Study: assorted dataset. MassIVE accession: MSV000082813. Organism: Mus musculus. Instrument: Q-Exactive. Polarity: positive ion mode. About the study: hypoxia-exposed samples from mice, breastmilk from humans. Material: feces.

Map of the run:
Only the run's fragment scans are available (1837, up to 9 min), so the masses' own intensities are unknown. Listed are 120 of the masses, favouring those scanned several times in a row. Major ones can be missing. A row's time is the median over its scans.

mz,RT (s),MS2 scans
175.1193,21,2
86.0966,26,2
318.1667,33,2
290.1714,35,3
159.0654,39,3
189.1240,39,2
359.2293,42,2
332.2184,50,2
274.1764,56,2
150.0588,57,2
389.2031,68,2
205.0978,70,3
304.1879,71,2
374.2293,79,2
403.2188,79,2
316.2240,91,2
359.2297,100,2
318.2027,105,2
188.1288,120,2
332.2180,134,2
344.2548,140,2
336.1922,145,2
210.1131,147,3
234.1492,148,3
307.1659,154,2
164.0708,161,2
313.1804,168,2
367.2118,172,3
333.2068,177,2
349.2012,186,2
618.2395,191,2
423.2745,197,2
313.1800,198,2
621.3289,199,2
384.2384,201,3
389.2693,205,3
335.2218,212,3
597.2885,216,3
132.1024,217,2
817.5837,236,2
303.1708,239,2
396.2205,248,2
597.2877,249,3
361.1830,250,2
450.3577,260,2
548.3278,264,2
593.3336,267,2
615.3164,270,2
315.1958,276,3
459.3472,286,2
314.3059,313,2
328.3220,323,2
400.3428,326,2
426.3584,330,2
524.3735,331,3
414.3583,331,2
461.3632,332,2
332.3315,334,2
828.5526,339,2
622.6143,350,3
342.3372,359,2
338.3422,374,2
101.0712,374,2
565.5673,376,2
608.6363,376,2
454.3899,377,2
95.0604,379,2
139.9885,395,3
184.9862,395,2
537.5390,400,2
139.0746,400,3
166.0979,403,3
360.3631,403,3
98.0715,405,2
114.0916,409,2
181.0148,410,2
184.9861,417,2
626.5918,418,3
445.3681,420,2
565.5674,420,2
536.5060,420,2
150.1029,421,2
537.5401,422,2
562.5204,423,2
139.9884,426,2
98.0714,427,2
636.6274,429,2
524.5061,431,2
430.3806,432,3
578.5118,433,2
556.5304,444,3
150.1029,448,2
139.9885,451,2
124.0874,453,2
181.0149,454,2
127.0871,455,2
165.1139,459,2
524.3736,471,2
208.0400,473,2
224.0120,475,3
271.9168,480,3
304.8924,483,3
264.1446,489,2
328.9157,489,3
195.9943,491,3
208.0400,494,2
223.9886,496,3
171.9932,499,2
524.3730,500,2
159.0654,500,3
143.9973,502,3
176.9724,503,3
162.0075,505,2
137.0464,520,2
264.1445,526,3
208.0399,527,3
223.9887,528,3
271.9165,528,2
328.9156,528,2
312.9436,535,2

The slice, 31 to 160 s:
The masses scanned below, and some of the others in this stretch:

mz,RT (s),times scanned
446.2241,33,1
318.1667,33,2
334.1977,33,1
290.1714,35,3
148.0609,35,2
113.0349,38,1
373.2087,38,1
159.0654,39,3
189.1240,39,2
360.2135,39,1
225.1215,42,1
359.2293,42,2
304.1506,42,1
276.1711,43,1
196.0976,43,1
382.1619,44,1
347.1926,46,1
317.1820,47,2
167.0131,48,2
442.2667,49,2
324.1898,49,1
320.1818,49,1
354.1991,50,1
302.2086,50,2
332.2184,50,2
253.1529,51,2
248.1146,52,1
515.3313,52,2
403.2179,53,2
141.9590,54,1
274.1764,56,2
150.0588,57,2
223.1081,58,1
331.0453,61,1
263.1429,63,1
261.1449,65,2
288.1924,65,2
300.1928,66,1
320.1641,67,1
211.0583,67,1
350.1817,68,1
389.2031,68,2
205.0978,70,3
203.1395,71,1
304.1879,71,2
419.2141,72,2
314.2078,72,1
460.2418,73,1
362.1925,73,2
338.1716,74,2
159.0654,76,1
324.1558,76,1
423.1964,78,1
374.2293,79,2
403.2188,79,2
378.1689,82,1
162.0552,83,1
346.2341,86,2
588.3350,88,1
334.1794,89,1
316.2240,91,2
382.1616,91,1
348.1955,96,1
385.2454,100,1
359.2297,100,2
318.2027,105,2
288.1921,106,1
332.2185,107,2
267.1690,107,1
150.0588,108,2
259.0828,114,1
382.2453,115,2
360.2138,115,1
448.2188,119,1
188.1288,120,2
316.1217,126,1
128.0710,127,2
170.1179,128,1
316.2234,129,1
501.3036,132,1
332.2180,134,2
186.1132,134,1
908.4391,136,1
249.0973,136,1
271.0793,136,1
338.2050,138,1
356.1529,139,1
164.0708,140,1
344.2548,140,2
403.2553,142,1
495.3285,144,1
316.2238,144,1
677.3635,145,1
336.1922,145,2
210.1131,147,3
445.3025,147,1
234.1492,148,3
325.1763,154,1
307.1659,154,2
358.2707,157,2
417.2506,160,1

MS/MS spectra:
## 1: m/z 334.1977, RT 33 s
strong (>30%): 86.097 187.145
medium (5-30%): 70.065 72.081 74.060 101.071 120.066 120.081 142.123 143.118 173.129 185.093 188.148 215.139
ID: [M+H]+ of C14H27N3O6; a weak lead is Leu-Thr-Thr, CC(C)CC(N)C(=O)NC(C(=O)NC(C(=O)O)C(C)O)C(C)O or something close to it. (p = 0.51).
Possible structures for C14H27N3O6 [M+H]+ (probability): Leu-Thr-Thr, CC(C)CC(N)C(=O)NC(C(=O)NC(C(=O)O)C(C)O)C(C)O (28%) | Ile-Thr-Thr, CCC(C)C(N)C(=O)NC(C(=O)NC(C(=O)O)C(C)O)C(C)O (8%) | none of these (64%)
Annotated peaks: 70.065 C4H8N+ | 72.081 C4H10N+ | 74.060 C3H8NO+ | 86.097 C5H12N+ | 101.071 C4H9N2O+ | 120.066 C4H10NO3+ | 120.081 C8H10N+ | 142.123 C8H16NO+ loss of C6H12N2O5 | 143.118 C7H15N2O+ loss of C7H13NO5 | 173.129 C8H17N2O2+ loss of C6H11NO4 | 185.093 C8H13N2O3+ loss of C6H15NO3 | 187.145 C9H19N2O2+ loss of C5H9NO4 | 215.139 C10H19N2O3+ loss of C4H9NO3

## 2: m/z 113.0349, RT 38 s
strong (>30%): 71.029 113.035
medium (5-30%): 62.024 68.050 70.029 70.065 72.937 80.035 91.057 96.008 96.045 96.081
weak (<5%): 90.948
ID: The ion is C4H5N2O2+.

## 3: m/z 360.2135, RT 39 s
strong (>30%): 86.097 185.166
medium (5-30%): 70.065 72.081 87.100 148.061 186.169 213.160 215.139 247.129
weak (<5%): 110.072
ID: [M+H]+ of C16H29N3O6; a weak lead is Leu-Val-Glu, CC(C)CC(N)C(=O)NC(C(=O)NC(CCC(=O)O)C(=O)O)C(C)C or something close to it. (p = 0.50). Class: Polypeptides.
Possible structures for C16H29N3O6 [M+H]+ (probability): Leu-Val-Glu, CC(C)CC(N)C(=O)NC(C(=O)NC(CCC(=O)O)C(=O)O)C(C)C (8%) | Val-Leu-Glu, CC(C)CC(NC(=O)C(N)C(C)C)C(=O)NC(CCC(=O)O)C(=O)O (6%) | none of these (86%)
Annotated peaks: 70.065 C4H8N+ | 72.081 C4H10N+ | 86.097 C5H12N+ | 110.072 C5H8N3+ | 148.061 C5H10NO4+ | 185.166 C10H21N2O+ loss of C6H9NO5 | 213.160 C11H21N2O2+ loss of C5H9NO4 | 215.139 C10H19N2O3+ loss of C6H11NO3 | 247.129 C10H19N2O5+ loss of C6H11NO

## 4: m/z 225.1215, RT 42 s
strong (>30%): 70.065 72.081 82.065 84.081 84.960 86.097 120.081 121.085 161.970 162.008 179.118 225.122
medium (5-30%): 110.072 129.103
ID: The ion is C9H18N2NaO3+. Another ion of the same compound would help confirm this.

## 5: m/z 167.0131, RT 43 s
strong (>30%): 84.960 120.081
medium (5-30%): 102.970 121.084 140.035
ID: Reads as calcium adduct ion (CaC5H7N2O2+). (p = 0.86)

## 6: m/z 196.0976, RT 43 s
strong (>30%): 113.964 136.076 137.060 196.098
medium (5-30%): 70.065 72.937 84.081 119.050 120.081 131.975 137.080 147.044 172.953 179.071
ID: [M+H]+ of C10H13NO3; best candidate, uncertain: Tyrosine methyl ester, COC(=O)C(N)Cc1ccc(O)cc1. (p = 0.58).
Possible structures for C10H13NO3 [M+H]+ (probability): Tyrosine methyl ester, COC(=O)C(N)Cc1ccc(O)cc1 (58%) | none of these (42%)
Annotated peaks: 70.065 C4H8N+ loss of C6H6O3 | 84.081 C5H10N+ loss of C5H4O3 | 119.050 C8H7O+ loss of C2H7NO2 | 120.081 C8H10N+ loss of C2H4O3 | 136.076 C8H10NO+ loss of C2H4O2 | 137.060 C8H9O2+ loss of C2H5NO | 147.044 C9H7O2+ | 179.071 C10H11O3+ loss of NH3 | 196.098 C10H14NO3+ precursor

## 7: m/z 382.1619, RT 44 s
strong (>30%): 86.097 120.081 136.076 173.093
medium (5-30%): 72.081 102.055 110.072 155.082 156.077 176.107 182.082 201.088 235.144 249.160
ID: [M+H]+ of C17H23N3O7; a weak lead is Ala-Glu-Tyr, CC(N)C(=O)NC(CCC(=O)O)C(=O)NC(Cc1ccc(O)cc1)C(=O)O or something close to it. (p = 0.52).
Possible structures for C17H23N3O7 [M+H]+ (probability): Ala-Glu-Tyr, CC(N)C(=O)NC(CCC(=O)O)C(=O)NC(Cc1ccc(O)cc1)C(=O)O (11%) | none of these (89%)
Annotated peaks: 72.081 C4H10N+ | 86.097 C5H12N+ | 102.055 C4H8NO2+ | 110.072 C5H8N3+ | 120.081 C8H10N+ | 136.076 C8H10NO+ | 155.082 C7H11N2O2+ | 156.077 C6H10N3O2+ | 173.093 C7H13N2O3+ | 176.107 C11H14NO+ | 182.082 C9H12NO3+ | 201.088 C8H13N2O4+ loss of C9H11NO3 | 235.144 C13H19N2O2+ loss of C4H5NO5 | 249.160 C14H21N2O2+ loss of C3H3NO5

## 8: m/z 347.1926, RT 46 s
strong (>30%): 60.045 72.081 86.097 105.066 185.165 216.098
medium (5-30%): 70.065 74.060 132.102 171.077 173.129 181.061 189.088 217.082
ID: [M+H]+ of C14H26N4O6; a weak lead is Ser-Gln-Ile, CCC(C)C(NC(=O)C(CCC(N)=O)NC(=O)C(N)CO)C(=O)O or something close to it. (p = 0.51). Class: Carboxylic acids and derivatives.
Possible structures for C14H26N4O6 [M+H]+ (probability): Ser-Gln-Ile, CCC(C)C(NC(=O)C(CCC(N)=O)NC(=O)C(N)CO)C(=O)O (13%) | Gln-Ser-Ile, CCC(C)C(NC(=O)C(CO)NC(=O)C(N)CCC(N)=O)C(=O)O (5%) | Ser-Gln-Leu, CC(C)CC(NC(=O)C(CCC(N)=O)NC(=O)C(N)CO)C(=O)O (4%) | Gln-Ser-Leu, CC(C)CC(NC(=O)C(CO)NC(=O)C(N)CCC(N)=O)C(=O)O (3%) | none of these (75%)
Annotated peaks: 60.045 C2H6NO+ | 70.065 C4H8N+ | 72.081 C4H10N+ | 74.060 C3H8NO+ | 86.097 C5H12N+ | 105.066 C3H9N2O2+ | 132.102 C6H14NO2+ | 171.077 C7H11N2O3+ loss of C7H16N2O3 | 173.129 C8H17N2O2+ loss of C6H10N2O4 | 181.061 C8H9N2O3+ | 185.165 C10H21N2O+ loss of C4H6N2O5 | 189.088 C7H13N2O4+ loss of C7H14N2O2 | 216.098 C8H14N3O4+ loss of C6H13NO2 | 217.082 C8H13N2O5+ loss of C6H14N2O

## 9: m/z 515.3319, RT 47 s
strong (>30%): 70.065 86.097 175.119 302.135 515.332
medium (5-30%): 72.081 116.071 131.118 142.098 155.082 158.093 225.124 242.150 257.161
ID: Ion C22H43N8O6+, likely [M+H]+ of C22H42N8O6; structure open. (p = 0.70).
Annotated peaks: 70.065 C4H8N+ | 72.081 C4H10N+ | 86.097 C5H12N+ | 116.071 C5H10NO2+ | 131.118 C6H15N2O+ | 142.098 C6H12N3O+ | 155.082 C7H11N2O2+ | 158.093 C6H12N3O2+ | 175.119 C6H15N4O2+ | 225.124 C11H17N2O3+ | 242.150 C11H20N3O3+ | 257.161 C11H21N4O3+ | 302.135 C12H20N3O6+ | 515.332 C22H43N8O6+ precursor

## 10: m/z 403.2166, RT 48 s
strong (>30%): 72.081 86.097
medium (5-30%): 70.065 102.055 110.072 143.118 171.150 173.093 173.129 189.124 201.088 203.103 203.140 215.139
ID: Low-mass fragments fit 173.129 C8H17N2O2+, 173.093 C7H13N2O3+, 171.150 C9H19N2O+, 143.118 C7H15N2O+, 110.072 C5H8N3+, 102.055 C4H8NO2+, 86.097 C5H12N+, 72.081 C4H10N+, 70.065 C4H8N+. Often a marker: 86.097 (leucine or isoleucine immonium), 70.065 (proline immonium); isomers are possible.

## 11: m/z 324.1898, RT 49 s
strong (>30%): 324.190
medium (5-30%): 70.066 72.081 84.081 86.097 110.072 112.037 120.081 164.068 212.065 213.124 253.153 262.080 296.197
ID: Ion C14H27N3NaO4+, likely [M+Na]+ of C14H27N3O4; structure open. Another ion of the same compound would help confirm this. (p = 0.86).
Annotated peaks: 70.066 C4H8N+ | 72.081 C4H10N+ | 84.081 C5H10N+ | 86.097 C5H12N+ | 110.072 C5H8N3+ | 112.037 C3H7NNaO2+ | 120.081 C8H10N+ | 164.068 C7H11NNaO2+ loss of C7H16N2O2 | 212.065 C6H11N3NaO4+ loss of C8H16 | 213.124 C10H17N2O3+ loss of C4H10NNaO | 253.153 C11H22N2NaO3+ loss of C3H5NO | 324.190 C14H27N3NaO4+ precursor

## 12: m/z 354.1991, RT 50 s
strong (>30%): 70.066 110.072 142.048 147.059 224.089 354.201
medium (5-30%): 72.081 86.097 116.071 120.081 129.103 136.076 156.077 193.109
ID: Ion C15H29N3NaO5+, likely [M+Na]+ of C15H29N3O5; structure open. (p = 0.83).
Annotated peaks: 70.066 C4H8N+ | 72.081 C4H10N+ | 86.097 C5H12N+ | 110.072 C5H8N3+ | 116.071 C5H10NO2+ | 120.081 C8H10N+ | 129.103 C6H13N2O+ | 136.076 C8H10NO+ | 142.048 C4H9NNaO3+ | 156.077 C6H10N3O2+ loss of C9H19NaO3 | 193.109 C11H15NO2+• | 224.089 C9H15NNaO4+ loss of C6H14N2O | 354.201 C15H29N3NaO5+ precursor

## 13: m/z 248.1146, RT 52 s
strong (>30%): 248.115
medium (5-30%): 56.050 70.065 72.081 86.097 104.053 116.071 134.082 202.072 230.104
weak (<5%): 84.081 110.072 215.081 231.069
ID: Ion C11H14N5O2+, likely [M+H]+ of C11H13N5O2; structure open. (p = 0.72).
Annotated peaks: 56.050 C3H6N+ loss of C8H8N4O2 | 70.065 C4H8N+ loss of C7H6N4O2 | 72.081 C4H10N+ loss of C7H4N4O2 | 84.081 C5H10N+ loss of C6H4N4O2 | 110.072 C5H8N3+ loss of C6H6N2O2 | 116.071 C5H10NO2+ loss of C6H4N4 | 202.072 C9H8N5O+ loss of C2H6O | 215.081 C10H9N5O+• | 230.104 C11H12N5O+ loss of H2O | 248.115 C11H14N5O2+ precursor

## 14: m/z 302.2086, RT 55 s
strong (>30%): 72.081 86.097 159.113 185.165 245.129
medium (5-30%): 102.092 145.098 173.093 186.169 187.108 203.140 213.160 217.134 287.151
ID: Appears at about the same time as scan 11, and the two masses fit one molecule, C14H27N3O4, as [M+Na]+ there and [M+H]+ here. [M+H]+ of C14H27N3O4; a weak lead is Val-Ala-Ile, CCC(C)C(NC(=O)C(C)NC(=O)C(N)C(C)C)C(=O)O or something close to it. (p = 0.51). Class: Polypeptides.
Annotated peaks: 72.081 C4H10N+ | 86.097 C5H12N+ | 102.092 C5H12NO+ | 145.098 C6H13N2O2+ loss of C8H15NO2 | 159.113 C7H15N2O2+ loss of C7H13NO2 | 173.093 C7H13N2O3+ loss of C7H15NO | 185.165 C10H21N2O+ loss of C4H7NO3 | 187.108 C8H15N2O3+ loss of C6H13NO | 203.140 C9H19N2O3+ loss of C5H9NO | 213.160 C11H21N2O2+ loss of C3H7NO2 | 217.134 C13H17N2O+

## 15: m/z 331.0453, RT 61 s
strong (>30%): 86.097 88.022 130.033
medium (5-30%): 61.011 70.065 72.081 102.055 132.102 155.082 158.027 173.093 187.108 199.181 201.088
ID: [M+H]+ of C9H18N2O5S3; best candidate, uncertain: CSCSCC(NC(C)=O)C(=O)NCCS(=O)(=O)O. (p = 0.50). Class: Carboxylic acids and derivatives.
Possible structures for C9H18N2O5S3 [M+H]+ (probability): CSCSCC(NC(C)=O)C(=O)NCCS(=O)(=O)O (50%) | none of these (50%)
Annotated peaks: 61.011 C2H5S+ | 70.065 C4H8N+ | 72.081 C4H10N+ | 86.097 C5H12N+ | 88.022 C3H6NS+ | 102.055 C4H8NO2+ | 130.033 C5H8NOS+ | 132.102 C6H14NO2+ loss of C3H5NO3S3 | 155.082 C7H11N2O2+ | 158.027 C6H8NO2S+ | 173.093 C7H13N2O3+ loss of C2H6O2S3

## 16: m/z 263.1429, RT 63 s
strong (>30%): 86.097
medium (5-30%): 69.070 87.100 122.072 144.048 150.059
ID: Likely Leu-met, CSCCC(NC(=O)C(N)CC(C)C)C(=O)O or a close isomer (C11H22N2O3S, [M+H]+). (p = 0.79). Class: Carboxylic acids and derivatives.
Possible structures for C11H22N2O3S [M+H]+ (probability): Leu-met, CSCCC(NC(=O)C(N)CC(C)C)C(=O)O (43%) | H-Ile-Met-OH, CCC(C)C(N)C(=O)NC(CCSC)C(=O)O (8%) | none of these (49%)
Annotated peaks: 69.070 C5H9+ loss of C6H14N2O3S | 86.097 C5H12N+ loss of C6H11NO3S | 144.048 C6H10NOS+ loss of C5H13NO2 | 150.059 C5H12NO2S+ loss of C6H11NO

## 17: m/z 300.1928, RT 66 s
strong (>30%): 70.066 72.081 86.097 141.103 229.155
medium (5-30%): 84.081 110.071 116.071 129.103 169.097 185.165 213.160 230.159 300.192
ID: [M+H]+ of C14H25N3O4; a weak lead is Ala-Pro-Ile, CCC(C)C(NC(=O)C1CCCN1C(=O)C(C)N)C(=O)O or something close to it. (p = 0.51). Class: Carboxylic acids and derivatives.
Possible structures for C14H25N3O4 [M+H]+ (probability): Ala-Pro-Ile, CCC(C)C(NC(=O)C1CCCN1C(=O)C(C)N)C(=O)O (11%) | Ala-Pro-Leu, CC(C)CC(NC(=O)C1CCCN1C(=O)C(C)N)C(=O)O (5%) | none of these (84%)
Annotated peaks: 70.066 C4H8N+ | 72.081 C4H10N+ | 84.081 C5H10N+ | 86.097 C5H12N+ | 110.071 C5H8N3+ loss of C9H18O4 | 116.071 C5H10NO2+ loss of C9H16N2O2 | 129.103 C6H13N2O+ loss of C8H13NO3 | 141.103 C7H13N2O+ loss of C7H13NO3 | 169.097 C8H13N2O2+ loss of C6H13NO2 | 185.165 C10H21N2O+ loss of C4H5NO3 | 213.160 C11H21N2O2+ loss of C3H5NO2 | 229.155 C11H21N2O3+ loss of C3H5NO | 300.192 C14H26N3O4+ precursor

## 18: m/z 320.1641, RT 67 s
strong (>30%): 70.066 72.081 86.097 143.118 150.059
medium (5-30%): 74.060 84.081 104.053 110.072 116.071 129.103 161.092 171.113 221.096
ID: Ion C13H26N3O4S+, likely [M+H]+ of C13H25N3O4S; structure open. (p = 0.98).
Possible structures for C13H25N3O4S [M+H]+ (probability): Val-Ala-Met, CSCCC(NC(=O)C(C)NC(=O)C(N)C(C)C)C(=O)O (28%) | none of these (72%)
Annotated peaks: 70.066 C4H8N+ | 72.081 C4H10N+ | 74.060 C3H8NO+ | 84.081 C5H10N+ | 86.097 C5H12N+ | 104.053 C4H10NS+ | 110.072 C5H8N3+ | 116.071 C5H10NO2+ | 129.103 C6H13N2O+ loss of C7H13NO3S | 143.118 C7H15N2O+ loss of C6H11NO3S | 150.059 C5H12NO2S+ loss of C8H14N2O2 | 161.092 C6H13N2O3+ loss of C7H13NOS | 171.113 C8H15N2O2+ loss of C5H11NO2S | 221.096 C8H17N2O3S+ loss of C5H9NO

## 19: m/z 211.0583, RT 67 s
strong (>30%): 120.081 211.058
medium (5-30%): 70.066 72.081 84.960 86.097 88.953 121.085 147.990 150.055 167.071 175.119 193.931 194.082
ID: No annotation.

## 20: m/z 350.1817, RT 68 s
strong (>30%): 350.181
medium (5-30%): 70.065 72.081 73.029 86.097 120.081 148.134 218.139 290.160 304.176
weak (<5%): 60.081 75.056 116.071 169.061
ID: Tentative composition C15H28NO8+. (p = 0.64).
Annotated peaks: 60.081 C3H10N+ | 70.065 C4H8N+ | 72.081 C4H10N+ | 73.029 C3H5O2+ | 86.097 C5H12N+ | 116.071 C5H10NO2+ | 120.081 C8H10N+ | 148.134 C7H18NO2+ | 218.139 C10H20NO4+ loss of C5H8O4 | 290.160 C13H24NO6+ loss of C2H4O2 | 304.176 C14H26NO6+ loss of CH2O2 | 350.181 C15H28NO8+ precursor

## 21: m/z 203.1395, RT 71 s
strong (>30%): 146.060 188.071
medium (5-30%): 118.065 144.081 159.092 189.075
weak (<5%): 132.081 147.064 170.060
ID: Tentative composition C9H19N2O3+. Much of the strong signal is not assigned to this ion.

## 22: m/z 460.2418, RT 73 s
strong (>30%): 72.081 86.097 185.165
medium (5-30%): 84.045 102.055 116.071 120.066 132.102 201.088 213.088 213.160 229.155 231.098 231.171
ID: Ion C19H34N5O8+, likely [M+H]+ of C19H33N5O8; structure open. (p = 0.84).
Annotated peaks: 72.081 C4H10N+ | 84.045 C4H6NO+ | 86.097 C5H12N+ | 102.055 C4H8NO2+ | 116.071 C5H10NO2+ | 120.066 C4H10NO3+ | 132.102 C6H14NO2+ | 185.165 C10H21N2O+ | 201.088 C8H13N2O4+ | 213.088 C9H13N2O4+ | 213.160 C11H21N2O2+ | 229.155 C11H21N2O3+ | 231.098 C9H15N2O5+ | 231.171 C11H23N2O3+

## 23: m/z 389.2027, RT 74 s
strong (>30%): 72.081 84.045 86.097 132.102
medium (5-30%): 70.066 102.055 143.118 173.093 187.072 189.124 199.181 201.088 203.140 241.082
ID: Ion C16H29N4O7+, likely [M+H]+ of C16H28N4O7; structure open. A better scan would help confirm this. (p = 0.84).
Annotated peaks: 70.066 C4H8N+ | 72.081 C4H10N+ | 84.045 C4H6NO+ | 86.097 C5H12N+ | 102.055 C4H8NO2+ | 132.102 C6H14NO2+ | 143.118 C7H15N2O+ | 173.093 C7H13N2O3+ | 187.072 C7H11N2O4+ | 189.124 C8H17N2O3+ | 199.181 C11H23N2O+ loss of C5H6N2O6 | 201.088 C8H13N2O4+ loss of C8H16N2O3 | 203.140 C9H19N2O3+ loss of C7H10N2O4 | 241.082 C10H13N2O5+ loss of C6H16N2O2

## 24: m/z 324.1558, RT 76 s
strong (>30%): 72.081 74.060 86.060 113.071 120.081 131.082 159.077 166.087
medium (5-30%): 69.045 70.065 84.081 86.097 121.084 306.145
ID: Likely Ala-Ser-Phe, CC(N)C(=O)NC(CO)C(=O)NC(Cc1ccccc1)C(=O)O or a close isomer (C15H21N3O5, [M+H]+). (p = 0.74). Class: Polypeptides.
Annotated peaks: 69.045 C3H5N2+ | 70.065 C4H8N+ | 72.081 C4H10N+ | 74.060 C3H8NO+ | 84.081 C5H10N+ | 86.060 C4H8NO+ | 86.097 C5H12N+ | 113.071 C5H9N2O+ | 120.081 C8H10N+ | 131.082 C5H11N2O2+ loss of C10H11NO3 | 159.077 C6H11N2O3+ loss of C9H11NO2 | 166.087 C9H12NO2+ loss of C6H10N2O3 | 306.145 C15H20N3O4+ loss of H2O

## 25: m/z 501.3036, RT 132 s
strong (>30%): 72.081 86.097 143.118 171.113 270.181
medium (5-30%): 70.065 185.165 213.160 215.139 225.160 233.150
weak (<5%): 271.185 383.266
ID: Tentative composition C22H41N6O7+. (p = 0.80). Class: Carboxylic acids and derivatives.
Annotated peaks: 70.065 C4H8N+ | 72.081 C4H10N+ | 86.097 C5H12N+ | 143.118 C7H15N2O+ | 171.113 C8H15N2O2+ | 185.165 C10H21N2O+ | 213.160 C11H21N2O2+ | 215.139 C10H19N2O3+ | 225.160 C12H21N2O2+ | 233.150 C10H21N2O4+ | 270.181 C13H24N3O3+ | 383.266 C19H35N4O4+ loss of C3H6N2O3

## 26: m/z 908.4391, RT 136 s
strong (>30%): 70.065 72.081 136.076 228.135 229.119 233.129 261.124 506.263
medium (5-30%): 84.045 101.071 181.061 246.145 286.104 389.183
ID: Tentative composition C40H62N9O15+. (p = 0.57).
Annotated peaks: 70.065 C4H8N+ | 72.081 C4H10N+ | 84.045 C4H6NO+ | 101.071 C4H9N2O+ | 136.076 C8H10NO+ | 181.061 C8H9N2O3+ | 228.135 C10H18N3O3+ | 229.119 C10H17N2O4+ | 233.129 C13H17N2O2+ | 246.145 C10H20N3O4+ | 261.124 C14H17N2O3+ | 286.104 C11H16N3O6+

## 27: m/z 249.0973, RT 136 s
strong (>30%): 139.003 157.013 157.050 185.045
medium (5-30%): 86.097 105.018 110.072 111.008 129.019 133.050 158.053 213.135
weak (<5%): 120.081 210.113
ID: Low-mass fragments fit 133.050 C5H9O4+, 129.019 C5H5O4+, 110.072 C5H8N3+, 105.018 C3H5O4+, 86.097 C5H12N+. Often a marker: 86.097 (leucine or isoleucine immonium); isomers are possible.

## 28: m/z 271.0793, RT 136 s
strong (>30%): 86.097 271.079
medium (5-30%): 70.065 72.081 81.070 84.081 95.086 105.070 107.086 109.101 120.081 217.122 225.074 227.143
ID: Losses from the precursor: CH2O2 to 225.074. Low-mass fragments fit 120.081 C8H10N+, 107.086 C8H11+, 105.070 C8H9+, 84.081 C5H10N+, 81.070 C6H9+, 70.065 C4H8N+. Often a marker: 120.081 (phenylalanine immonium), 84.081 (lysine or pipecolate immonium), 70.065 (proline immonium); isomers are possible.

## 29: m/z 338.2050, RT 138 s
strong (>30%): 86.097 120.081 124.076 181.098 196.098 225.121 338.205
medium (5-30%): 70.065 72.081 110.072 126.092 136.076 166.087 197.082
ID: Ion C15H29N3NaO4+, likely [M+Na]+ of C15H29N3O4; structure open. (p = 0.87).
Annotated peaks: 70.065 C4H8N+ | 72.081 C4H10N+ | 86.097 C5H12N+ | 110.072 C5H8N3+ | 120.081 C8H10N+ | 124.076 C7H10NO+ | 126.092 C7H12NO+ | 136.076 C8H10NO+ | 166.087 C9H12NO2+ | 181.098 C9H13N2O2+ | 196.098 C10H14NO3+ | 197.082 C10H13O4+ | 225.121 C9H18N2NaO3+ loss of C6H11NO | 338.205 C15H29N3NaO4+ precursor

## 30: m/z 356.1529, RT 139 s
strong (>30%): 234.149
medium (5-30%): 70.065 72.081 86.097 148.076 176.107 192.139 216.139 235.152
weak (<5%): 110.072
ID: Ranked ion formulas (unconfirmed): C17H26NO5S+, score 0.86. If right, neutral C17H25NO5S, [M+H]+. If C17H26NO5S+: assigned ions: 234.149 C14H20NO2+, 216.139 C14H18NO+, 192.139 C12H18NO+, 176.107 C11H14NO+, 148.076 C9H10NO+, 86.097 C5H12N+, 72.081 C4H10N+, 70.065 C4H8N+.

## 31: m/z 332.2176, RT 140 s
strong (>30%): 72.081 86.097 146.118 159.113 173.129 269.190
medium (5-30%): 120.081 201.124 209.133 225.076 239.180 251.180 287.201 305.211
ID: [M+H]+ of C15H29N3O5; a weak lead is Ser-Ile-Leu, CCC(C)C(NC(=O)C(N)CO)C(=O)NC(CC(C)C)C(=O)O or something close to it. (p = 0.50). Class: Carboxylic acids and derivatives. A better scan would help confirm this.
Annotated peaks: 72.081 C4H10N+ | 86.097 C5H12N+ | 120.081 C8H10N+ | 146.118 C7H16NO2+ loss of C8H14N2O3 | 159.113 C7H15N2O2+ loss of C8H15NO3 | 173.129 C8H17N2O2+ loss of C7H13NO3 | 201.124 C9H17N2O3+ loss of C6H13NO2

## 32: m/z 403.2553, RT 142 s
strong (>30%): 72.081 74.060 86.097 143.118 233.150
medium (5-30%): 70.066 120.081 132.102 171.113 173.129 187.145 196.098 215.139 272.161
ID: Ion C18H35N4O6+, likely [M+H]+ of C18H34N4O6; structure open. (p = 0.96). Class: Polypeptides.
Annotated peaks: 70.066 C4H8N+ | 72.081 C4H10N+ | 74.060 C3H8NO+ | 86.097 C5H12N+ | 120.081 C8H10N+ | 132.102 C6H14NO2+ | 143.118 C7H15N2O+ | 171.113 C8H15N2O2+ | 173.129 C8H17N2O2+ | 187.145 C9H19N2O2+ | 196.098 C10H14NO3+ | 215.139 C10H19N2O3+ loss of C8H16N2O3 | 233.150 C10H21N2O4+ loss of C8H14N2O2 | 272.161 C12H22N3O4+ loss of C6H13NO2

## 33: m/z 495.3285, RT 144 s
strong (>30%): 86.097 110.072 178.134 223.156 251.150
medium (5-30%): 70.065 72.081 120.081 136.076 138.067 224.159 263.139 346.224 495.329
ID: Ion C24H43N6O5+, likely [M+H]+ of C24H42N6O5; structure open. (p = 0.86).
Annotated peaks: 70.065 C4H8N+ | 72.081 C4H10N+ | 86.097 C5H12N+ | 110.072 C5H8N3+ | 120.081 C8H10N+ | 136.076 C8H10NO+ | 138.067 C6H8N3O+ | 178.134 C10H16N3+ | 251.150 C12H19N4O2+ | 263.139 C14H19N2O3+ | 346.224 C18H28N5O2+ loss of C6H15NO3 | 495.329 C24H43N6O5+ precursor

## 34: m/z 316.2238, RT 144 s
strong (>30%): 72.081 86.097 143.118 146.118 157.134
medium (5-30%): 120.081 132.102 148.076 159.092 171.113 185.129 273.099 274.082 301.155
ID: Ion C15H30N3O4+, likely [M+H]+ of C15H29N3O4; structure open. (p = 0.96).
Annotated peaks: 72.081 C4H10N+ | 86.097 C5H12N+ | 120.081 C8H10N+ | 132.102 C6H14NO2+ loss of C9H16N2O2 | 143.118 C7H15N2O+ loss of C8H15NO3 | 146.118 C7H16NO2+ loss of C8H14N2O2 | 148.076 C9H10NO+ | 157.134 C8H17N2O+ loss of C7H13NO3 | 159.092 C10H11N2+ | 171.113 C8H15N2O2+ loss of C7H15NO2 | 185.129 C9H17N2O2+ loss of C6H13NO2

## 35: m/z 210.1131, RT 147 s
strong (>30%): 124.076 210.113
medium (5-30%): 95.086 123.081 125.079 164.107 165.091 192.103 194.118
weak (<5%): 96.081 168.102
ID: The ion is C11H16NO3+. (p = 0.99).
Annotated peaks: 95.086 C7H11+ loss of C4H5NO3 | 96.081 C6H10N+ loss of C5H6O3 | 123.081 C8H11O+ loss of C3H5NO2 | 124.076 C7H10NO+ loss of C4H6O2 | 164.107 C10H14NO+ loss of CH2O2 | 165.091 C10H13O2+ loss of CH3NO | 168.102 C9H14NO2+ loss of C2H2O | 192.103 C11H14NO2+ loss of H2O | 210.113 C11H16NO3+ precursor

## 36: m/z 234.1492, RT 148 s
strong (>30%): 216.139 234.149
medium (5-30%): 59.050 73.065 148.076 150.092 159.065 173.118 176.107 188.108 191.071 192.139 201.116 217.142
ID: The ion is C14H20NO2+. (p = 0.97).
Annotated peaks: 59.050 C3H7O+ loss of C11H13NO | 73.065 C4H9O+ loss of C10H11NO | 148.076 C9H10NO+ loss of C5H10O | 150.092 C9H12NO+ loss of C5H8O | 176.107 C11H14NO+ loss of C3H6O | 188.108 C12H14NO+ loss of C2H6O | 192.139 C12H18NO+ loss of C2H2O | 201.116 C13H15NO+• | 216.139 C14H18NO+ loss of H2O | 234.149 C14H20NO2+ precursor

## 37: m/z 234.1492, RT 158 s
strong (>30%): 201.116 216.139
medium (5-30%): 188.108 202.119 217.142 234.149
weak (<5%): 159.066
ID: The ion is C14H20NO2+. (p = 1.00). Class: Indoles and derivatives.
Annotated peaks: 188.108 C12H14NO+ loss of C2H6O | 201.116 C13H15NO+• | 216.139 C14H18NO+ loss of H2O | 234.149 C14H20NO2+ precursor

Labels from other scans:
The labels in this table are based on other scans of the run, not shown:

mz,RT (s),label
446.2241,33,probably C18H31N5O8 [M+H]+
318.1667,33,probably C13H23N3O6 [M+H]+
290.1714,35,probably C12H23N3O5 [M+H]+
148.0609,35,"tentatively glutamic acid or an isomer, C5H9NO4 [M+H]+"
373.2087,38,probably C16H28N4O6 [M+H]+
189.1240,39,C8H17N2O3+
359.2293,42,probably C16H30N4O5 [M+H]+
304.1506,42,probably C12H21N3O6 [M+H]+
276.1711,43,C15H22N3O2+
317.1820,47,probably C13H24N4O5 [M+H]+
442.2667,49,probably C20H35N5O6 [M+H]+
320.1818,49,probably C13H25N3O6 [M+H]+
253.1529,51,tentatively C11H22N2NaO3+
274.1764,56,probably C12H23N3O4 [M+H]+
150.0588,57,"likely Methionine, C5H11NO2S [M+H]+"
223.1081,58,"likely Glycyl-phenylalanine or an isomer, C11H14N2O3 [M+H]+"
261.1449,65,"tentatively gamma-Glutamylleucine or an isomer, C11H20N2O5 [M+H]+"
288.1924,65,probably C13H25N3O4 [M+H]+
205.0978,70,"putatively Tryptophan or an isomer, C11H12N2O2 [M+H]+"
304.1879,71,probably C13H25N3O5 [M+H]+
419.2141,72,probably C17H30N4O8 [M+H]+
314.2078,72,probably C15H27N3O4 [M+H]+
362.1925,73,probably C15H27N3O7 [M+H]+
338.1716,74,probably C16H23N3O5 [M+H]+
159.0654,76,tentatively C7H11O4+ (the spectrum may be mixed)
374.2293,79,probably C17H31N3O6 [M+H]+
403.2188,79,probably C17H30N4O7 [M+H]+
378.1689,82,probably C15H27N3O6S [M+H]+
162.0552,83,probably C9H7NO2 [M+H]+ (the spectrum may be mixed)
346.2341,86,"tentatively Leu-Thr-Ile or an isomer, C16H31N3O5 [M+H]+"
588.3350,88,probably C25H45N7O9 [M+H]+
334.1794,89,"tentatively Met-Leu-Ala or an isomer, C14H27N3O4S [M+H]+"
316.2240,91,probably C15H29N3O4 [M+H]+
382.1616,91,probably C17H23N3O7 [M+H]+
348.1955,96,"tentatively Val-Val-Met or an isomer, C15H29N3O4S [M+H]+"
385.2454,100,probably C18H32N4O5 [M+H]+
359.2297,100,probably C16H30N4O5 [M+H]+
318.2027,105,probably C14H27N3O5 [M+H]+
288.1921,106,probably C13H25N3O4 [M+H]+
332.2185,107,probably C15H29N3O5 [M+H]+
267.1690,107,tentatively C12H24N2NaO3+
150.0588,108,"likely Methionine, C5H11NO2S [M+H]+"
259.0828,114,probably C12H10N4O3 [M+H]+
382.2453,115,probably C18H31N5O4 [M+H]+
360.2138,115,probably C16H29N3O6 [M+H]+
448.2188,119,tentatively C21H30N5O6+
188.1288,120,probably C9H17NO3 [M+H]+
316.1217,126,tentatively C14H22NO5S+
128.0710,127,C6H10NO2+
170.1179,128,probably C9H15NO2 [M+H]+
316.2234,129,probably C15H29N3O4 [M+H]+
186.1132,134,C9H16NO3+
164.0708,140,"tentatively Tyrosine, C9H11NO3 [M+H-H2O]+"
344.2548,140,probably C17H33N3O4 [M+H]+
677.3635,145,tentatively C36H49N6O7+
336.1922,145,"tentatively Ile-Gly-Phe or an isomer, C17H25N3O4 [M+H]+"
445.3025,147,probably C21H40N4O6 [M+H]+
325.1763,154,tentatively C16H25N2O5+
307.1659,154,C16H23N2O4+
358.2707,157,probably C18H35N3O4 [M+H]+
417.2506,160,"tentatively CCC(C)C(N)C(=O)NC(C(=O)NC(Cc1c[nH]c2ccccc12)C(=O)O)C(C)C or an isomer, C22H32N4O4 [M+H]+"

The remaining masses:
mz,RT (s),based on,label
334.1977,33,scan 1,"tentatively Leu-Thr-Thr or an isomer, C14H27N3O6 [M+H]+"
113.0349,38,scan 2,probably C4H5N2O2+
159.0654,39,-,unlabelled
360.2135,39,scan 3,"tentatively Leu-Val-Glu or an isomer, C16H29N3O6 [M+H]+"
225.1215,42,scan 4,probably C9H18N2NaO3+
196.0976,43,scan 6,"tentatively Tyrosine methyl ester, C10H13NO3 [M+H]+"
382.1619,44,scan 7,"tentatively Ala-Glu-Tyr or an isomer, C17H23N3O7 [M+H]+"
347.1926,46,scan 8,"tentatively Ser-Gln-Ile or an isomer, C14H26N4O6 [M+H]+"
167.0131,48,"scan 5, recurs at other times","probably a calcium adduct ion (perhaps background, or a peak's tail)"
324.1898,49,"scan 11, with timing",probably [M+Na]+ of the molecule that gives 302.2086 (tentatively Val-Ala-Ile or an isomer)
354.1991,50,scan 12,probably C15H29N3O5 [M+Na]+
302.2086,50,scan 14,"tentatively Val-Ala-Ile or an isomer, C14H27N3O4 [M+H]+"
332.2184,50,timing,probably [M+H]+ of the molecule that gives 354.1991 (C15H29N3O5)
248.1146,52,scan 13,probably C11H13N5O2 [M+H]+
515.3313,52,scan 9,probably C22H42N8O6 [M+H]+
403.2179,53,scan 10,unlabelled
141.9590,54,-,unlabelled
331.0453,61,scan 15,"tentatively CSCSCC(NC(C)=O)C(=O)NCCS(=O)(=O)O, C9H18N2O5S3 [M+H]+"
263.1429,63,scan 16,"likely Leu-met or an isomer, C11H22N2O3S [M+H]+"
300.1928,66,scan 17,"tentatively Ala-Pro-Ile or an isomer, C14H25N3O4 [M+H]+"
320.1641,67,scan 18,probably C13H25N3O4S [M+H]+
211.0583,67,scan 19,unlabelled
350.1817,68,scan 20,tentatively C15H28NO8+
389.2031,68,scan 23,probably C16H28N4O7 [M+H]+
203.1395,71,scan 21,tentatively C9H19N2O3+ (the spectrum may be mixed)
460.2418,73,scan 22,probably C19H33N5O8 [M+H]+
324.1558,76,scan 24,"likely Ala-Ser-Phe or an isomer, C15H21N3O5 [M+H]+"
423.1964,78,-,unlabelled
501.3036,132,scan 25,tentatively C22H41N6O7+
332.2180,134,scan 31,"tentatively Ser-Ile-Leu or an isomer, C15H29N3O5 [M+H]+"
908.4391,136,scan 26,tentatively C40H62N9O15+
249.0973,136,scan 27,unlabelled
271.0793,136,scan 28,unlabelled
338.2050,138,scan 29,probably C15H29N3O4 [M+Na]+
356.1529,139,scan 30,unlabelled
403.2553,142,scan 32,probably C18H34N4O6 [M+H]+
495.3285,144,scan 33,probably C24H42N6O5 [M+H]+
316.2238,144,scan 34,probably C15H29N3O4 [M+H]+
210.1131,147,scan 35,C11H16NO3+
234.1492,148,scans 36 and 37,C14H20NO2+

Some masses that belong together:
- At 50 s, 2 masses probably come from one molecule, C15H29N3O5: 354.1991 [M+Na]+ and 332.2184 [M+H]+.
- At 50 s, 2 masses probably come from one molecule, tentatively Val-Ala-Ile or an isomer (C14H27N3O4): 302.2086 [M+H]+ and 324.1898 [M+Na]+.